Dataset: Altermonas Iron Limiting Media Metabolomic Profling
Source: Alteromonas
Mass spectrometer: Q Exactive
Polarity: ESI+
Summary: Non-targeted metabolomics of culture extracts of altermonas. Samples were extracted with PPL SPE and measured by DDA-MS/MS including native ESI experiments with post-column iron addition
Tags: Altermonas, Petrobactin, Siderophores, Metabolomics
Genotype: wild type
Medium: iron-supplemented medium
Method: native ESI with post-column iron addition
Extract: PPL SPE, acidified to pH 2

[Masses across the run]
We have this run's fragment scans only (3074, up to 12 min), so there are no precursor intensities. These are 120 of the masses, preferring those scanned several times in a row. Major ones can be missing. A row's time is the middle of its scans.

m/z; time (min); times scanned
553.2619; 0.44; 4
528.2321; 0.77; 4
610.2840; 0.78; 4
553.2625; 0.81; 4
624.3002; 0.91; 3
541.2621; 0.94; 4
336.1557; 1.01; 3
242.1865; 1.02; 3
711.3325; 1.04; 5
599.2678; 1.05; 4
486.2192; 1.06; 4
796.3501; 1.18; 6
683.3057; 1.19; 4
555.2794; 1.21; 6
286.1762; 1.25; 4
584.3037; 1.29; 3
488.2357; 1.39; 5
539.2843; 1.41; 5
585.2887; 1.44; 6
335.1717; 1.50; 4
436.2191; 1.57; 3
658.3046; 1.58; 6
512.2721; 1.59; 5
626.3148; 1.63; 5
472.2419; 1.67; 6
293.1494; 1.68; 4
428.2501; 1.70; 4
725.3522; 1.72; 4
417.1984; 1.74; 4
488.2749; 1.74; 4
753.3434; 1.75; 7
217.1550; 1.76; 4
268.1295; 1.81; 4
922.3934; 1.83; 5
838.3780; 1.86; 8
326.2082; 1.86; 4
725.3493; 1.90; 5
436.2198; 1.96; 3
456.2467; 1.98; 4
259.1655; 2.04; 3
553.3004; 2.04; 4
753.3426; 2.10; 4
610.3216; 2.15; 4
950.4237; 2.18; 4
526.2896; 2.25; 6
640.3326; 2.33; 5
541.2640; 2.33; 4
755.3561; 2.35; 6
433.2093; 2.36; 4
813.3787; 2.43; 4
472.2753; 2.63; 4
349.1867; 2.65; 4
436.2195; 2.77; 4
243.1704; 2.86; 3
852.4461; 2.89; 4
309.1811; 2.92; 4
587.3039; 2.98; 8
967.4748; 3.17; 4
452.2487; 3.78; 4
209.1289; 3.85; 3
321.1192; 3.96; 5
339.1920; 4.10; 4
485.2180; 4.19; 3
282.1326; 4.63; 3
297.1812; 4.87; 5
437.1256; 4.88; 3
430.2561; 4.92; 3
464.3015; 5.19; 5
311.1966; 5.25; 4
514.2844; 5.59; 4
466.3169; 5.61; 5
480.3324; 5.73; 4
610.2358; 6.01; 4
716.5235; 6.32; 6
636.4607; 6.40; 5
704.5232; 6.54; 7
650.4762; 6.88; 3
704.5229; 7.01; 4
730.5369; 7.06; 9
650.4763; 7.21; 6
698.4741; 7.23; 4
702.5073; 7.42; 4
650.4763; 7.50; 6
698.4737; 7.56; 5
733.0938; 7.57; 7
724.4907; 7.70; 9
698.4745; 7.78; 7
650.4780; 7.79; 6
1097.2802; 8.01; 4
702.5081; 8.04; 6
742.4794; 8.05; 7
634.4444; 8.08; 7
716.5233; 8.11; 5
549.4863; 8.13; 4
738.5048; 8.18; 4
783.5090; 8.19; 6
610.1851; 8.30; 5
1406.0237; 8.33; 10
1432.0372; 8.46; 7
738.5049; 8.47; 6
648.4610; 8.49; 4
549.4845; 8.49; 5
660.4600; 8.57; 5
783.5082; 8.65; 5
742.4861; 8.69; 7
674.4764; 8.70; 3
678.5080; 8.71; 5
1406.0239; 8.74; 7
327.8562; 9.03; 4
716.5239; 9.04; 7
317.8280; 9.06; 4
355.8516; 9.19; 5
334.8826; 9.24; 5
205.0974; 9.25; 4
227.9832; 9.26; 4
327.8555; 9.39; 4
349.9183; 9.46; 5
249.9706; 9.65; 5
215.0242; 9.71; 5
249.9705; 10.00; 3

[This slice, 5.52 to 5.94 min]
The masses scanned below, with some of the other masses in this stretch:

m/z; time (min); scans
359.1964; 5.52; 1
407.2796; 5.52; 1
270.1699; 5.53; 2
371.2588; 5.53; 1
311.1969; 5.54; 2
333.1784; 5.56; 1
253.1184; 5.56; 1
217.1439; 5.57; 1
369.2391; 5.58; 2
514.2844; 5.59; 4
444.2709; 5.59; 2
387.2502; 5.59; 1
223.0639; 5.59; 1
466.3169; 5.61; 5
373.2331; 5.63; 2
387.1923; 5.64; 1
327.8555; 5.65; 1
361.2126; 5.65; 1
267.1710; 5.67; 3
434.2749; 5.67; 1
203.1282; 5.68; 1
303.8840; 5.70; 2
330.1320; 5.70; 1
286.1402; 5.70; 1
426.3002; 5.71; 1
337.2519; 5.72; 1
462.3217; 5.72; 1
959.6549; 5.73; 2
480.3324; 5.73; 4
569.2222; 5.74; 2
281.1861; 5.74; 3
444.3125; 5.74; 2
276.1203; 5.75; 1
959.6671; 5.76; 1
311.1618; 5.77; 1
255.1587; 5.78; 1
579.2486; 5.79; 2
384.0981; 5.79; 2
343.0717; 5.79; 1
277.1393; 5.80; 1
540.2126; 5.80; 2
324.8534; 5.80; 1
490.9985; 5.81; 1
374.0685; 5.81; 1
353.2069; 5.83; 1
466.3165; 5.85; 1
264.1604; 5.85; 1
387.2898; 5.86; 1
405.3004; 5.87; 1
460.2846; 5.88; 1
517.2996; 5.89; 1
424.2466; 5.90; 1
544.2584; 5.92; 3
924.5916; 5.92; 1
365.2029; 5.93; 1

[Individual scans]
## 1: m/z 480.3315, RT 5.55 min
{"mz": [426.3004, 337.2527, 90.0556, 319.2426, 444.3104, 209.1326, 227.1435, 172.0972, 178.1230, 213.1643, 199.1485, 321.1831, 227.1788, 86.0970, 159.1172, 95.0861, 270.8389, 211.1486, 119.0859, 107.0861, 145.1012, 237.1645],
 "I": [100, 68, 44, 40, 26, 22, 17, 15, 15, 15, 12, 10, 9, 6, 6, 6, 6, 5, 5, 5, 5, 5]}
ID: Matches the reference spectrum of Ala-CA. Formula C27H45NO6, ion [M+H]+, structure CC(NC(=O)CCC(C)C1CCC2C3C(O)CC4CC(O)CCC4(C)C3CC(O)C12C)C(=O)O.
Fragment ions: 90.0556 = C3H8NO2+; 95.0861 = C7H11+; 107.0861 = C8H11+; 119.0859 = C9H11+; 145.1012 = C11H13+; 159.1172 = C12H15+; 172.0972 = C8H14NO3+ (piece *C(C)CCC(=O)NC(C)C(=O)O); 199.1485 = C15H19+; 209.1326 = C16H17+; 211.1486 = C16H19+; 213.1643 = C16H21+; 227.1435 = C16H19O+; 227.1788 = C17H23+; 237.1645 = C18H21+; 319.2426 = C24H31+; 337.2527 = C24H33O+; 426.3004 = C27H40NO3+ (loss of 3 H2O); 444.3104 = C27H42NO4+ (loss of 2 H2O)

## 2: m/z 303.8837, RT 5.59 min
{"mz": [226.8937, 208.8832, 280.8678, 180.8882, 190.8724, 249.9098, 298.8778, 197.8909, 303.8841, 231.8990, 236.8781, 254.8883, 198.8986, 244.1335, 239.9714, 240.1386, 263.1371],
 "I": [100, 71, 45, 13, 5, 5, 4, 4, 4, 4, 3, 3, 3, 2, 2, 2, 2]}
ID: Reads as inorganic or metal-containing ion. Confidence 0.80.

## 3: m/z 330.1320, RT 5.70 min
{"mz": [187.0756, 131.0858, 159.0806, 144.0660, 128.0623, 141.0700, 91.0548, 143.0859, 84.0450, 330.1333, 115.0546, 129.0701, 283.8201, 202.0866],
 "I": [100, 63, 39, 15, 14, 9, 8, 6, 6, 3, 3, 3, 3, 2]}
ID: Likely formula C16H21NO5 ([M+Na]+, ion C16H21NNaO5+). Another ion of the same compound would help confirm this. Confidence 0.92.
Fragment ions: 84.0450 = C4H6NO+; 91.0548 = C7H7+; 128.0623 = C10H8+•; 131.0858 = C10H11+ (loss of C6H10NNaO5); 141.0700 = C11H9+ (loss of C5H12NNaO5); 143.0859 = C11H11+ (loss of C5H10NNaO5); 144.0660 = C6H10NO3+ (loss of C10H11NaO2); 159.0806 = C11H11O+ (loss of C5H10NNaO4); 187.0756 = C12H11O2+ (loss of C4H10NNaO3); 330.1333 = C16H21NNaO5+ (precursor)

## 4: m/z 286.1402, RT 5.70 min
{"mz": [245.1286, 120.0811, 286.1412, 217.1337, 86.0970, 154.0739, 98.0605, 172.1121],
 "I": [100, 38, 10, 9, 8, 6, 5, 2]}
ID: Best ion formula, uncertain: C15H21NNaO3+. Another ion of the same compound would help confirm this. Much of the strong signal is not assigned to this ion.

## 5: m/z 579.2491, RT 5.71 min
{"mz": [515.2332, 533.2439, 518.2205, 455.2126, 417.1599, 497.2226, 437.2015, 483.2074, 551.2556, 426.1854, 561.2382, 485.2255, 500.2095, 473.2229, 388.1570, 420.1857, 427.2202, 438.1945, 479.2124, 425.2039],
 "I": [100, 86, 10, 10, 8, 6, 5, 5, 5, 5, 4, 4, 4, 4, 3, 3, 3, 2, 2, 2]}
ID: Precursor loses CH2O2 to 533.2439, CH2O2 + H2O to 515.2332. Tentative formulas, best first: C21H40N4NaO13+, score 0.20.

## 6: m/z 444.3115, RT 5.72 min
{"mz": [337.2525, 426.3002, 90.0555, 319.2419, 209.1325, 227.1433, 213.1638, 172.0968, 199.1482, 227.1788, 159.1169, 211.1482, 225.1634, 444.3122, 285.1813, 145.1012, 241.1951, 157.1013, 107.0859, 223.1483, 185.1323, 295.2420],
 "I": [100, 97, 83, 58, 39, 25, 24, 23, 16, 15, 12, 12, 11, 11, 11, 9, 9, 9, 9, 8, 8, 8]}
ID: Comes out with scan 1, and together they fit one molecule, C27H45NO6, as [M+H]+ there and [M+H-2H2O]+ here. That would make the ion C27H42NO4+.
Fragment ions: 90.0555 = C3H8NO2+; 107.0859 = C8H11+; 145.1012 = C11H13+; 157.1013 = C12H13+; 159.1169 = C12H15+; 172.0968 = C8H14NO3+; 185.1323 = C14H17+; 199.1482 = C15H19+; 209.1325 = C16H17+; 211.1482 = C16H19+; 213.1638 = C16H21+; 223.1483 = C17H19+; 225.1634 = C17H21+; 227.1433 = C16H19O+; 227.1788 = C17H23+; 241.1951 = C18H25+; 295.2420 = C22H31+ (loss of C5H11NO4); 319.2419 = C24H31+; 337.2525 = C24H33O+ (loss of C3H9NO3); 426.3002 = C27H40NO3+ (loss of H2O); 444.3122 = C27H42NO4+ (precursor)

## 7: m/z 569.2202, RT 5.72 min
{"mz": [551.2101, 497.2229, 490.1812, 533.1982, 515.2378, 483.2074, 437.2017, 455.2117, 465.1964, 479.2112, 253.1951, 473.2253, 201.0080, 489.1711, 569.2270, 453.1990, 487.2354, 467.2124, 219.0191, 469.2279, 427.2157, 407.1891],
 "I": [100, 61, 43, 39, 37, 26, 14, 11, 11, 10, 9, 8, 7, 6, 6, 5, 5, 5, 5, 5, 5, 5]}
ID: Precursor loses H2O to 551.2101, 2 H2O to 533.1982. Tentative formulas, best first: C22H37N2O15+, score 0.56; C32H35ClN2NaO4+, score 0.25. If C22H37N2O15+: fragment formulas: 551.2101 C22H35N2O14+, 533.1982 C22H33N2O13+, 497.2229 C21H37O13+, 489.1711 C20H29N2O12+, 483.2074 C20H35O13+, 479.2112 C21H35O12+, 473.2253 C19H37O13+, 469.2279 C20H37O12+, 467.2124 C20H35O12+, 465.1964 C20H33O12+, 455.2117 C19H35O12+, 453.1990 C19H33O12+, 437.2017 C19H33O11+, 407.1891 C13H31N2O12+, 253.1951 C19H25+.

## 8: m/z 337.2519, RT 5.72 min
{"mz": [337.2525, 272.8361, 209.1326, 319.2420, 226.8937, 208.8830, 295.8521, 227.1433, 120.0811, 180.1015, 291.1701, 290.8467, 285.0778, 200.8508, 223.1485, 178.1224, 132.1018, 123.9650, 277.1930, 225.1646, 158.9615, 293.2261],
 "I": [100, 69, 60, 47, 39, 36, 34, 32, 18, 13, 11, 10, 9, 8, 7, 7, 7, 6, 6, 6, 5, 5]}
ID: Precursor loses H2O to 319.2420. By mass alone: 132.1018 C6H14NO2+, 120.0811 C8H10N+. Possible markers: 120.0811 (phenylalanine immonium).

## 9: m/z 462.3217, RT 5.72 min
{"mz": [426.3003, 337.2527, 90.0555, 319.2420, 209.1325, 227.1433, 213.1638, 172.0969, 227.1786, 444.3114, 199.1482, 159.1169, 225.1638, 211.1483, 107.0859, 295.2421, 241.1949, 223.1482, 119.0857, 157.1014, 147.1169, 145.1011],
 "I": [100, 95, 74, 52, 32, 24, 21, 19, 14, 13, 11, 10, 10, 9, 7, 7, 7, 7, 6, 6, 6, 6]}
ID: Comes out with scan 1, and together they fit one molecule, C27H45NO6, as [M+H]+ there and [M+H-H2O]+ here. [M+H-H2O]+ of Ala-CA (C27H45NO6); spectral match. CC(NC(=O)CCC(C)C1CCC2C3C(O)CC4CC(O)CCC4(C)C3CC(O)C12C)C(=O)O.
Fragment ions: 90.0555 = C3H8NO2+; 107.0859 = C8H11+; 119.0857 = C9H11+; 145.1011 = C11H13+; 147.1169 = C11H15+; 157.1014 = C12H13+; 159.1169 = C12H15+; 172.0969 = C8H14NO3+ (piece *C(C)CCC(=O)NC(C)C(=O)O); 199.1482 = C15H19+; 209.1325 = C16H17+; 211.1483 = C16H19+; 213.1638 = C16H21+; 223.1482 = C17H19+; 225.1638 = C17H21+; 227.1433 = C16H19O+; 227.1786 = C17H23+; 241.1949 = C18H25+; 295.2421 = C22H31+ (loss of C5H13NO5); 319.2420 = C24H31+; 337.2527 = C24H33O+; 426.3003 = C27H40NO3+ (loss of 2 H2O); 444.3114 = C27H42NO4+ (loss of H2O)

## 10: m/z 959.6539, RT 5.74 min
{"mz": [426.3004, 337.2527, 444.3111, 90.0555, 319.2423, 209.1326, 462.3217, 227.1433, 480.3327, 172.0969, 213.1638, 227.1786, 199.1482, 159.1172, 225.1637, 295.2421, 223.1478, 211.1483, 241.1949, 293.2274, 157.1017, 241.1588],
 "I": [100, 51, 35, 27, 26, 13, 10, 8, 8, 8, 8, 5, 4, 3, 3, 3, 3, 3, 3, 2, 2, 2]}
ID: Appears at about the same time as scan 1, and together they fit one molecule, C27H45NO6, as [M+H]+ there and [2M+H]+ here. So this ion is probably C54H91N2O12+.
Possible structures for C27H45NO6 [2M+H]+ (probability): 0.20 Ala-CA, CC(NC(=O)CCC(C)C1CCC2C3C(O)CC4CC(O)CCC4(C)C3CC(O)C12C)C(=O)O; 0.05 Cholylsarcosine, CC(CCC(=O)N(C)CC(=O)O)C1CCC2C3C(O)CC4CC(O)CCC4(C)C3CC(O)C12C; 0.75 not listed
Fragment ions: 90.0555 = C3H8NO2+; 172.0969 = C8H14NO3+; 199.1482 = C15H19+; 209.1326 = C16H17+; 213.1638 = C16H21+; 227.1433 = C16H19O+; 319.2423 = C24H31+; 337.2527 = C24H33O+; 426.3004 = C27H40NO3+; 444.3111 = C27H42NO4+; 462.3217 = C27H44NO5+; 480.3327 = C27H46NO6+

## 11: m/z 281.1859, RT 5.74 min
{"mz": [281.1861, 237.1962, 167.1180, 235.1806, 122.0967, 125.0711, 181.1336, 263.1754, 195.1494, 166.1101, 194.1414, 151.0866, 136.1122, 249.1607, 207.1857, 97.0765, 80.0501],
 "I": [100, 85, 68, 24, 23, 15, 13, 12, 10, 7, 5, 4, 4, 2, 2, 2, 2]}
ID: Composition C15H25N2O3+; not identified further. Confidence 0.99.
Fragment ions: 122.0967 = C8H12N+ (loss of C7H13NO3); 125.0711 = C6H9N2O+ (loss of C9H16O2); 136.1122 = C9H14N+ (loss of C6H11NO3); 151.0866 = C8H11N2O+ (loss of C7H14O2); 167.1180 = C9H15N2O+ (loss of C6H10O2); 181.1336 = C10H17N2O+ (loss of C5H8O2); 195.1494 = C11H19N2O+ (loss of C4H6O2); 235.1806 = C14H23N2O+ (loss of CH2O2); 237.1962 = C14H25N2O+ (loss of CO2); 263.1754 = C15H23N2O2+ (loss of H2O); 281.1861 = C15H25N2O3+ (precursor)

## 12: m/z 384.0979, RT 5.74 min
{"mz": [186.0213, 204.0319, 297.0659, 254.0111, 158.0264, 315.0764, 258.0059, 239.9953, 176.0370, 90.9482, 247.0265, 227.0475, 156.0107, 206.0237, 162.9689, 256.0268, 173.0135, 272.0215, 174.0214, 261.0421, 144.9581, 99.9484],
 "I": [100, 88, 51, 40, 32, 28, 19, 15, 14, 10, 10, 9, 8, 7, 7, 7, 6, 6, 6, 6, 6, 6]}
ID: Reads as iron adduct ion (FeC15H24N2O6+). Confidence 0.78.

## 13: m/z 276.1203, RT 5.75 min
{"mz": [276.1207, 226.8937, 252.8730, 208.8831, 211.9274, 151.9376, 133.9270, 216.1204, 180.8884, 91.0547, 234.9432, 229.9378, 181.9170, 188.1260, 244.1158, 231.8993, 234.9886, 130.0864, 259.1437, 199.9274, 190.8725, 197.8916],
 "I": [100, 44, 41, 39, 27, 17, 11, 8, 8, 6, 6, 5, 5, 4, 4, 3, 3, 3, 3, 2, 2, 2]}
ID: By mass alone: 130.0864 C6H12NO2+, 91.0547 C7H7+.

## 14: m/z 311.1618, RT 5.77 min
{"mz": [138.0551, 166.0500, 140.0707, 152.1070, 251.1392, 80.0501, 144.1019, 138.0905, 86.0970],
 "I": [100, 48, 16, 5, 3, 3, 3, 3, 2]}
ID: Likely formula C15H22N2O5 ([M+H]+, ion C15H23N2O5+). Confidence 0.77.
Fragment ions: 138.0551 = C7H8NO2+ (loss of C8H15NO3); 140.0707 = C7H10NO2+ (loss of C8H13NO3); 152.1070 = C9H14NO+ (loss of C6H9NO4); 166.0500 = C8H8NO3+ (loss of C7H15NO2)

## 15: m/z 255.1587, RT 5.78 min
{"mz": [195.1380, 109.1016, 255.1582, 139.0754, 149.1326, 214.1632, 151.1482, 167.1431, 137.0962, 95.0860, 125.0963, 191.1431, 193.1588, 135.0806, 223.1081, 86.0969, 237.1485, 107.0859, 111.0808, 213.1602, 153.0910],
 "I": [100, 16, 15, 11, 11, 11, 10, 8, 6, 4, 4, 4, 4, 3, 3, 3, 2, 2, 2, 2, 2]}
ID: Likely formula C14H22O4 ([M+H]+, ion C14H23O4+). Confidence 0.90.
Fragment ions: 109.1016 = C8H13+ (loss of C6H10O4); 137.0962 = C9H13O+ (loss of C5H10O3); 139.0754 = C8H11O2+ (loss of C6H12O2); 149.1326 = C11H17+ (loss of C3H6O4); 151.1482 = C11H19+ (loss of C3H4O4); 167.1431 = C11H19O+ (loss of C3H4O3); 195.1380 = C12H19O2+ (loss of C2H4O2); 255.1582 = C14H23O4+ (precursor)

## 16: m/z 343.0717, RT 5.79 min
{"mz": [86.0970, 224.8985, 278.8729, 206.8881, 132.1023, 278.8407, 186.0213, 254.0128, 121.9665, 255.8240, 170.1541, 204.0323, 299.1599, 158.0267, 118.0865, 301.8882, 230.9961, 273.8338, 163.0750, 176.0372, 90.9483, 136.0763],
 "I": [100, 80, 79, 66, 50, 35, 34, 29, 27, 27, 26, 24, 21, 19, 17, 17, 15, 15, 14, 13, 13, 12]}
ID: By mass alone: 136.0763 C8H10NO+, 132.1023 C6H14NO2+, 118.0865 C5H12NO2+, 86.0970 C5H12N+. Possible markers: 86.0970 (leucine or isoleucine immonium).

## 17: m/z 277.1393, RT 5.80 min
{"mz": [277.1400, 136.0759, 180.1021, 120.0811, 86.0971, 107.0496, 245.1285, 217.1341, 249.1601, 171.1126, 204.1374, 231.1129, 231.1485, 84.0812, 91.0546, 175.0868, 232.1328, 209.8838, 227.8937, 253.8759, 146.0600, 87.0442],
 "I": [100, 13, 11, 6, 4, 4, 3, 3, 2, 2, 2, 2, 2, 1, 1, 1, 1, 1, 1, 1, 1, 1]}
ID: Best ion formula, uncertain: C11H21N2O6+. This spectrum alone may not be enough to confirm it. Confidence 0.55.
Fragment ions: 84.0812 = C5H10N+ (loss of C6H11NO6); 86.0971 = C5H12N+ (loss of C6H9NO6); 87.0442 = C4H7O2+ (loss of C7H14N2O4); 91.0546 = C7H7+; 107.0496 = C7H7O+; 120.0811 = C8H10N+; 136.0759 = C8H10NO+; 146.0600 = C9H8NO+; 171.1126 = C8H15N2O2+ (loss of C3H6O4); 175.0868 = C10H11N2O+; 180.1021 = C10H14NO2+; 277.1400 = C11H21N2O6+ (precursor)

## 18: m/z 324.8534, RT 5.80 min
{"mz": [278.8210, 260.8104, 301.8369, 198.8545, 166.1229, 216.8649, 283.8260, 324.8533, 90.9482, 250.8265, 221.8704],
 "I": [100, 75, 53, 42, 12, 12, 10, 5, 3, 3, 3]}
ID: Reads as inorganic or metal-containing ion. Confidence 0.80.

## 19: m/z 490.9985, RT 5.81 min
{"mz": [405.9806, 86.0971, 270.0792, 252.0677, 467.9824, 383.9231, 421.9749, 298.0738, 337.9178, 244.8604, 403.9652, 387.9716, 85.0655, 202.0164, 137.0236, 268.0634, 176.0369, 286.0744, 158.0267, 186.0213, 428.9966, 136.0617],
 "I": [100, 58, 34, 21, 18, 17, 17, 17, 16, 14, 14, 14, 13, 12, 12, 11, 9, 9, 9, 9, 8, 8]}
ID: By mass alone: 136.0617 C5H6N5+, 86.0971 C5H12N+, 85.0655 C5H9O+. Possible markers: 86.0971 (leucine or isoleucine immonium).

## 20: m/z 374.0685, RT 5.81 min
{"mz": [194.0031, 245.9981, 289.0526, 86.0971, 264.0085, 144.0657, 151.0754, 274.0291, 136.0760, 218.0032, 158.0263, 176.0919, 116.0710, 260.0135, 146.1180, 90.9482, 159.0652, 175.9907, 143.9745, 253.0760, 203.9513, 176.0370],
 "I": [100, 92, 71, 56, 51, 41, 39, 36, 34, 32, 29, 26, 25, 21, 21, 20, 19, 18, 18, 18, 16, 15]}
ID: Reads as iron adduct ion (FeC17H20NO5+). Confidence 0.77.

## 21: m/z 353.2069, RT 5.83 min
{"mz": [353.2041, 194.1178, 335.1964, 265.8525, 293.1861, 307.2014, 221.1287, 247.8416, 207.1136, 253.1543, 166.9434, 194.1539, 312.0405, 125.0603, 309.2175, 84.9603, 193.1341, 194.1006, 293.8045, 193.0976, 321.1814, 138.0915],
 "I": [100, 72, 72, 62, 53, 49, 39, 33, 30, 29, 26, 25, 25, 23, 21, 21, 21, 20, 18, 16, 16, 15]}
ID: Precursor loses H2O to 335.1964, CO2 to 309.2175, CH2O2 to 307.2014, C2H4O2 to 293.1861. By mass alone: 138.0915 C8H12NO+, 125.0603 C7H9O2+.

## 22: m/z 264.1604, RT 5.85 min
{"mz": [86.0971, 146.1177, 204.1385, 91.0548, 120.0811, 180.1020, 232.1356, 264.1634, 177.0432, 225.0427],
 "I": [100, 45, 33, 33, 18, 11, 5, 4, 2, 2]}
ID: Likely formula C15H21NO3 ([M+H]+, ion C15H22NO3+). Confidence 0.99.
Fragment ions: 86.0971 = C5H12N+ (loss of C10H10O3); 91.0548 = C7H7+ (loss of C8H15NO3); 120.0811 = C8H10N+ (loss of C7H12O3); 146.1177 = C7H16NO2+ (loss of C8H6O); 180.1020 = C10H14NO2+ (loss of C5H8O); 204.1385 = C13H18NO+ (loss of C2H4O2)

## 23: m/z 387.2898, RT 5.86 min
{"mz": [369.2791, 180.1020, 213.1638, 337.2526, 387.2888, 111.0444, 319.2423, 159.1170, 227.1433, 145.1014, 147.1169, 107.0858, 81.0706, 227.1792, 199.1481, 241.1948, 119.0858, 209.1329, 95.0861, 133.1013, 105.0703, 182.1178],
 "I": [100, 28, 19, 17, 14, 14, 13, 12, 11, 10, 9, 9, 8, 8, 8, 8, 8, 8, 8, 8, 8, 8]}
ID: Composition C25H39O3+; not identified further. Confidence 1.00.
Fragment ions: 81.0706 = C6H9+; 95.0861 = C7H11+; 105.0703 = C8H9+; 107.0858 = C8H11+; 111.0444 = C6H7O2+; 119.0858 = C9H11+; 133.1013 = C10H13+; 145.1014 = C11H13+; 147.1169 = C11H15+; 159.1170 = C12H15+; 199.1481 = C15H19+ (loss of C10H20O3); 209.1329 = C16H17+; 213.1638 = C16H21+ (loss of C9H18O3); 227.1433 = C16H19O+ (loss of C9H20O2); 227.1792 = C17H23+ (loss of C8H16O3); 241.1948 = C18H25+ (loss of C7H14O3); 319.2423 = C24H31+; 337.2526 = C24H33O+; 369.2791 = C25H37O2+ (loss of H2O); 387.2888 = C25H39O3+ (precursor)

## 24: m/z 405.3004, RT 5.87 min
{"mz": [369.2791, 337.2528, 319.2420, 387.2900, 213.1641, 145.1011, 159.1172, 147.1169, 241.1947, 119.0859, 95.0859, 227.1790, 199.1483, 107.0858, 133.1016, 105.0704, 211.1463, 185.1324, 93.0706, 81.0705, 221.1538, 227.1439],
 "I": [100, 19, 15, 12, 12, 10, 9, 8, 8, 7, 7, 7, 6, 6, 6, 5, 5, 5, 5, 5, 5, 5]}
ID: Composition C25H41O4+; not identified further. Confidence 1.00.
Fragment ions: 81.0705 = C6H9+; 93.0706 = C7H9+; 95.0859 = C7H11+; 105.0704 = C8H9+; 107.0858 = C8H11+; 119.0859 = C9H11+; 133.1016 = C10H13+; 145.1011 = C11H13+; 147.1169 = C11H15+; 159.1172 = C12H15+; 185.1324 = C14H17+; 199.1483 = C15H19+; 213.1641 = C16H21+ (loss of C9H20O4); 221.1538 = C14H21O2+ (loss of C11H20O2); 227.1790 = C17H23+ (loss of C8H18O4); 241.1947 = C18H25+ (loss of C7H16O4); 319.2420 = C24H31+; 337.2528 = C24H33O+; 369.2791 = C25H37O2+ (loss of 2 H2O); 387.2900 = C25H39O3+ (loss of H2O)

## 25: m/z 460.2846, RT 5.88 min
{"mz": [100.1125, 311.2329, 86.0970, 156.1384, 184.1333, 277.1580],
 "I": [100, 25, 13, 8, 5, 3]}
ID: Likely formula C22H41N3O5S ([M+H]+, ion C22H42N3O5S+). Confidence 0.71.
Fragment ions: 86.0970 = C5H12N+; 100.1125 = C6H14N+; 156.1384 = C9H18NO+; 184.1333 = C10H18NO2+; 311.2329 = C17H31N2O3+ (loss of C5H11NO2S)

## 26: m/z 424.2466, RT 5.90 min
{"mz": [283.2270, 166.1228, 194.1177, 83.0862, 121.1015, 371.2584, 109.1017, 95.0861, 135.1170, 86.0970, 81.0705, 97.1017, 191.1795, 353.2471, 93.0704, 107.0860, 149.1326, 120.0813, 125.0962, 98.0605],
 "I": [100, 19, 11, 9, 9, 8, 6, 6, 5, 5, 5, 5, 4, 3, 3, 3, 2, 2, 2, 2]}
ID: Lipid: LPE 14:1 (C19H38NO7P, [M+H]+).
Fragment ions: 81.0705 = C6H9+; 83.0862 = C6H11+; 95.0861 = C7H11+; 97.1017 = C7H13+; 109.1017 = C8H13+; 121.1015 = C9H13+; 135.1170 = C10H15+; 166.1228 = C10H16NO+; 191.1795 = C14H23+; 194.1177 = C11H16NO2+; 283.2270 = C17H31O3+ (loss of C2H8NO4P)

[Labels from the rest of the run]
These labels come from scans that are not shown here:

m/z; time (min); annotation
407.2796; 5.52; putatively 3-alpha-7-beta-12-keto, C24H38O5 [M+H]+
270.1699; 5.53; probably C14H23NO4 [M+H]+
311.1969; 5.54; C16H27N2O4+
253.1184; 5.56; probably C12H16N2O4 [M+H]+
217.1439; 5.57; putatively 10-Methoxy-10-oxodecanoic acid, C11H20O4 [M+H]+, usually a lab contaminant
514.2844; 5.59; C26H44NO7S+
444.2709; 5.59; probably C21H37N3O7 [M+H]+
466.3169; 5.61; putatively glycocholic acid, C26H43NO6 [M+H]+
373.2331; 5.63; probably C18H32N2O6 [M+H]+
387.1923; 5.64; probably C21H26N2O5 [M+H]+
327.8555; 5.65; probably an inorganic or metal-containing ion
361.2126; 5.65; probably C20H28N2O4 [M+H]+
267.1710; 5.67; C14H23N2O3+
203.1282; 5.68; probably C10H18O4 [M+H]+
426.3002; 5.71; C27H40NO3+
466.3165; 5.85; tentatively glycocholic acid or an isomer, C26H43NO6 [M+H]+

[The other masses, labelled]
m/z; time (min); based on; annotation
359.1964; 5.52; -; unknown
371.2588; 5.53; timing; probably [M+H-2H2O]+ of the molecule that gives 407.2796 (putatively 3-alpha-7-beta-12-keto)
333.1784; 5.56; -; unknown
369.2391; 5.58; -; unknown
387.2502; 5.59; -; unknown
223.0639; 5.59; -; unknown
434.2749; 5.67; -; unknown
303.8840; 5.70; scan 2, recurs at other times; probably an inorganic or metal-containing ion (perhaps background, or a peak's tail)
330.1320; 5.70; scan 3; probably C16H21NO5 [M+Na]+
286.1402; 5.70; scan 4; tentatively C15H21NNaO3+ (the spectrum may be mixed)
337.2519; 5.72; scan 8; unknown
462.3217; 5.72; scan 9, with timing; probably [M+H-H2O]+ of the molecule that gives 480.3324 (putatively Ala-CA)
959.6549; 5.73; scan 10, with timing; probably [2M+H]+ of the molecule that gives 480.3324 (putatively Ala-CA)
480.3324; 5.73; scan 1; putatively Ala-CA, C27H45NO6 [M+H]+
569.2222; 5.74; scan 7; unknown
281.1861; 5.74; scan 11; C15H25N2O3+
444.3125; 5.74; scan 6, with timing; probably [M+H-2H2O]+ of the molecule that gives 480.3324 (putatively Ala-CA)
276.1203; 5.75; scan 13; unknown
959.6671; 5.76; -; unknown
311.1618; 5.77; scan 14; probably C15H22N2O5 [M+H]+
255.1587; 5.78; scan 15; probably C14H22O4 [M+H]+
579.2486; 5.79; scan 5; unknown
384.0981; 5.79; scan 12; probably an iron adduct ion
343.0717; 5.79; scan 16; unknown
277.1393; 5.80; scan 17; tentatively C11H21N2O6+
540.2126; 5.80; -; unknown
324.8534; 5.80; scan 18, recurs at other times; probably an inorganic or metal-containing ion (perhaps background, or a peak's tail)
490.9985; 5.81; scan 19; unknown
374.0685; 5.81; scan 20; probably an iron adduct ion
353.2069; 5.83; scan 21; unknown
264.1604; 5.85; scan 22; probably C15H21NO3 [M+H]+
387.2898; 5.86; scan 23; C25H39O3+
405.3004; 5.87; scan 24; C25H41O4+
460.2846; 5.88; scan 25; probably C22H41N3O5S [M+H]+
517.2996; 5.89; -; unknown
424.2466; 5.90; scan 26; LPE 14:1, C19H38NO7P [M+H]+
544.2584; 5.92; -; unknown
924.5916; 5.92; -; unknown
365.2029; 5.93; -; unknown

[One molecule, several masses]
- At 5.52 min, 2 masses probably come from one molecule, putatively 3-alpha-7-beta-12-keto (C24H38O5): 407.2796 [M+H]+ and 371.2588 [M+H-2H2O]+.
- At 5.73 min, 4 masses probably come from one molecule, putatively Ala-CA (C27H45NO6): 480.3324 [M+H]+, 462.3217 [M+H-H2O]+, 444.3125 [M+H-2H2O]+ and 959.6549 [2M+H]+.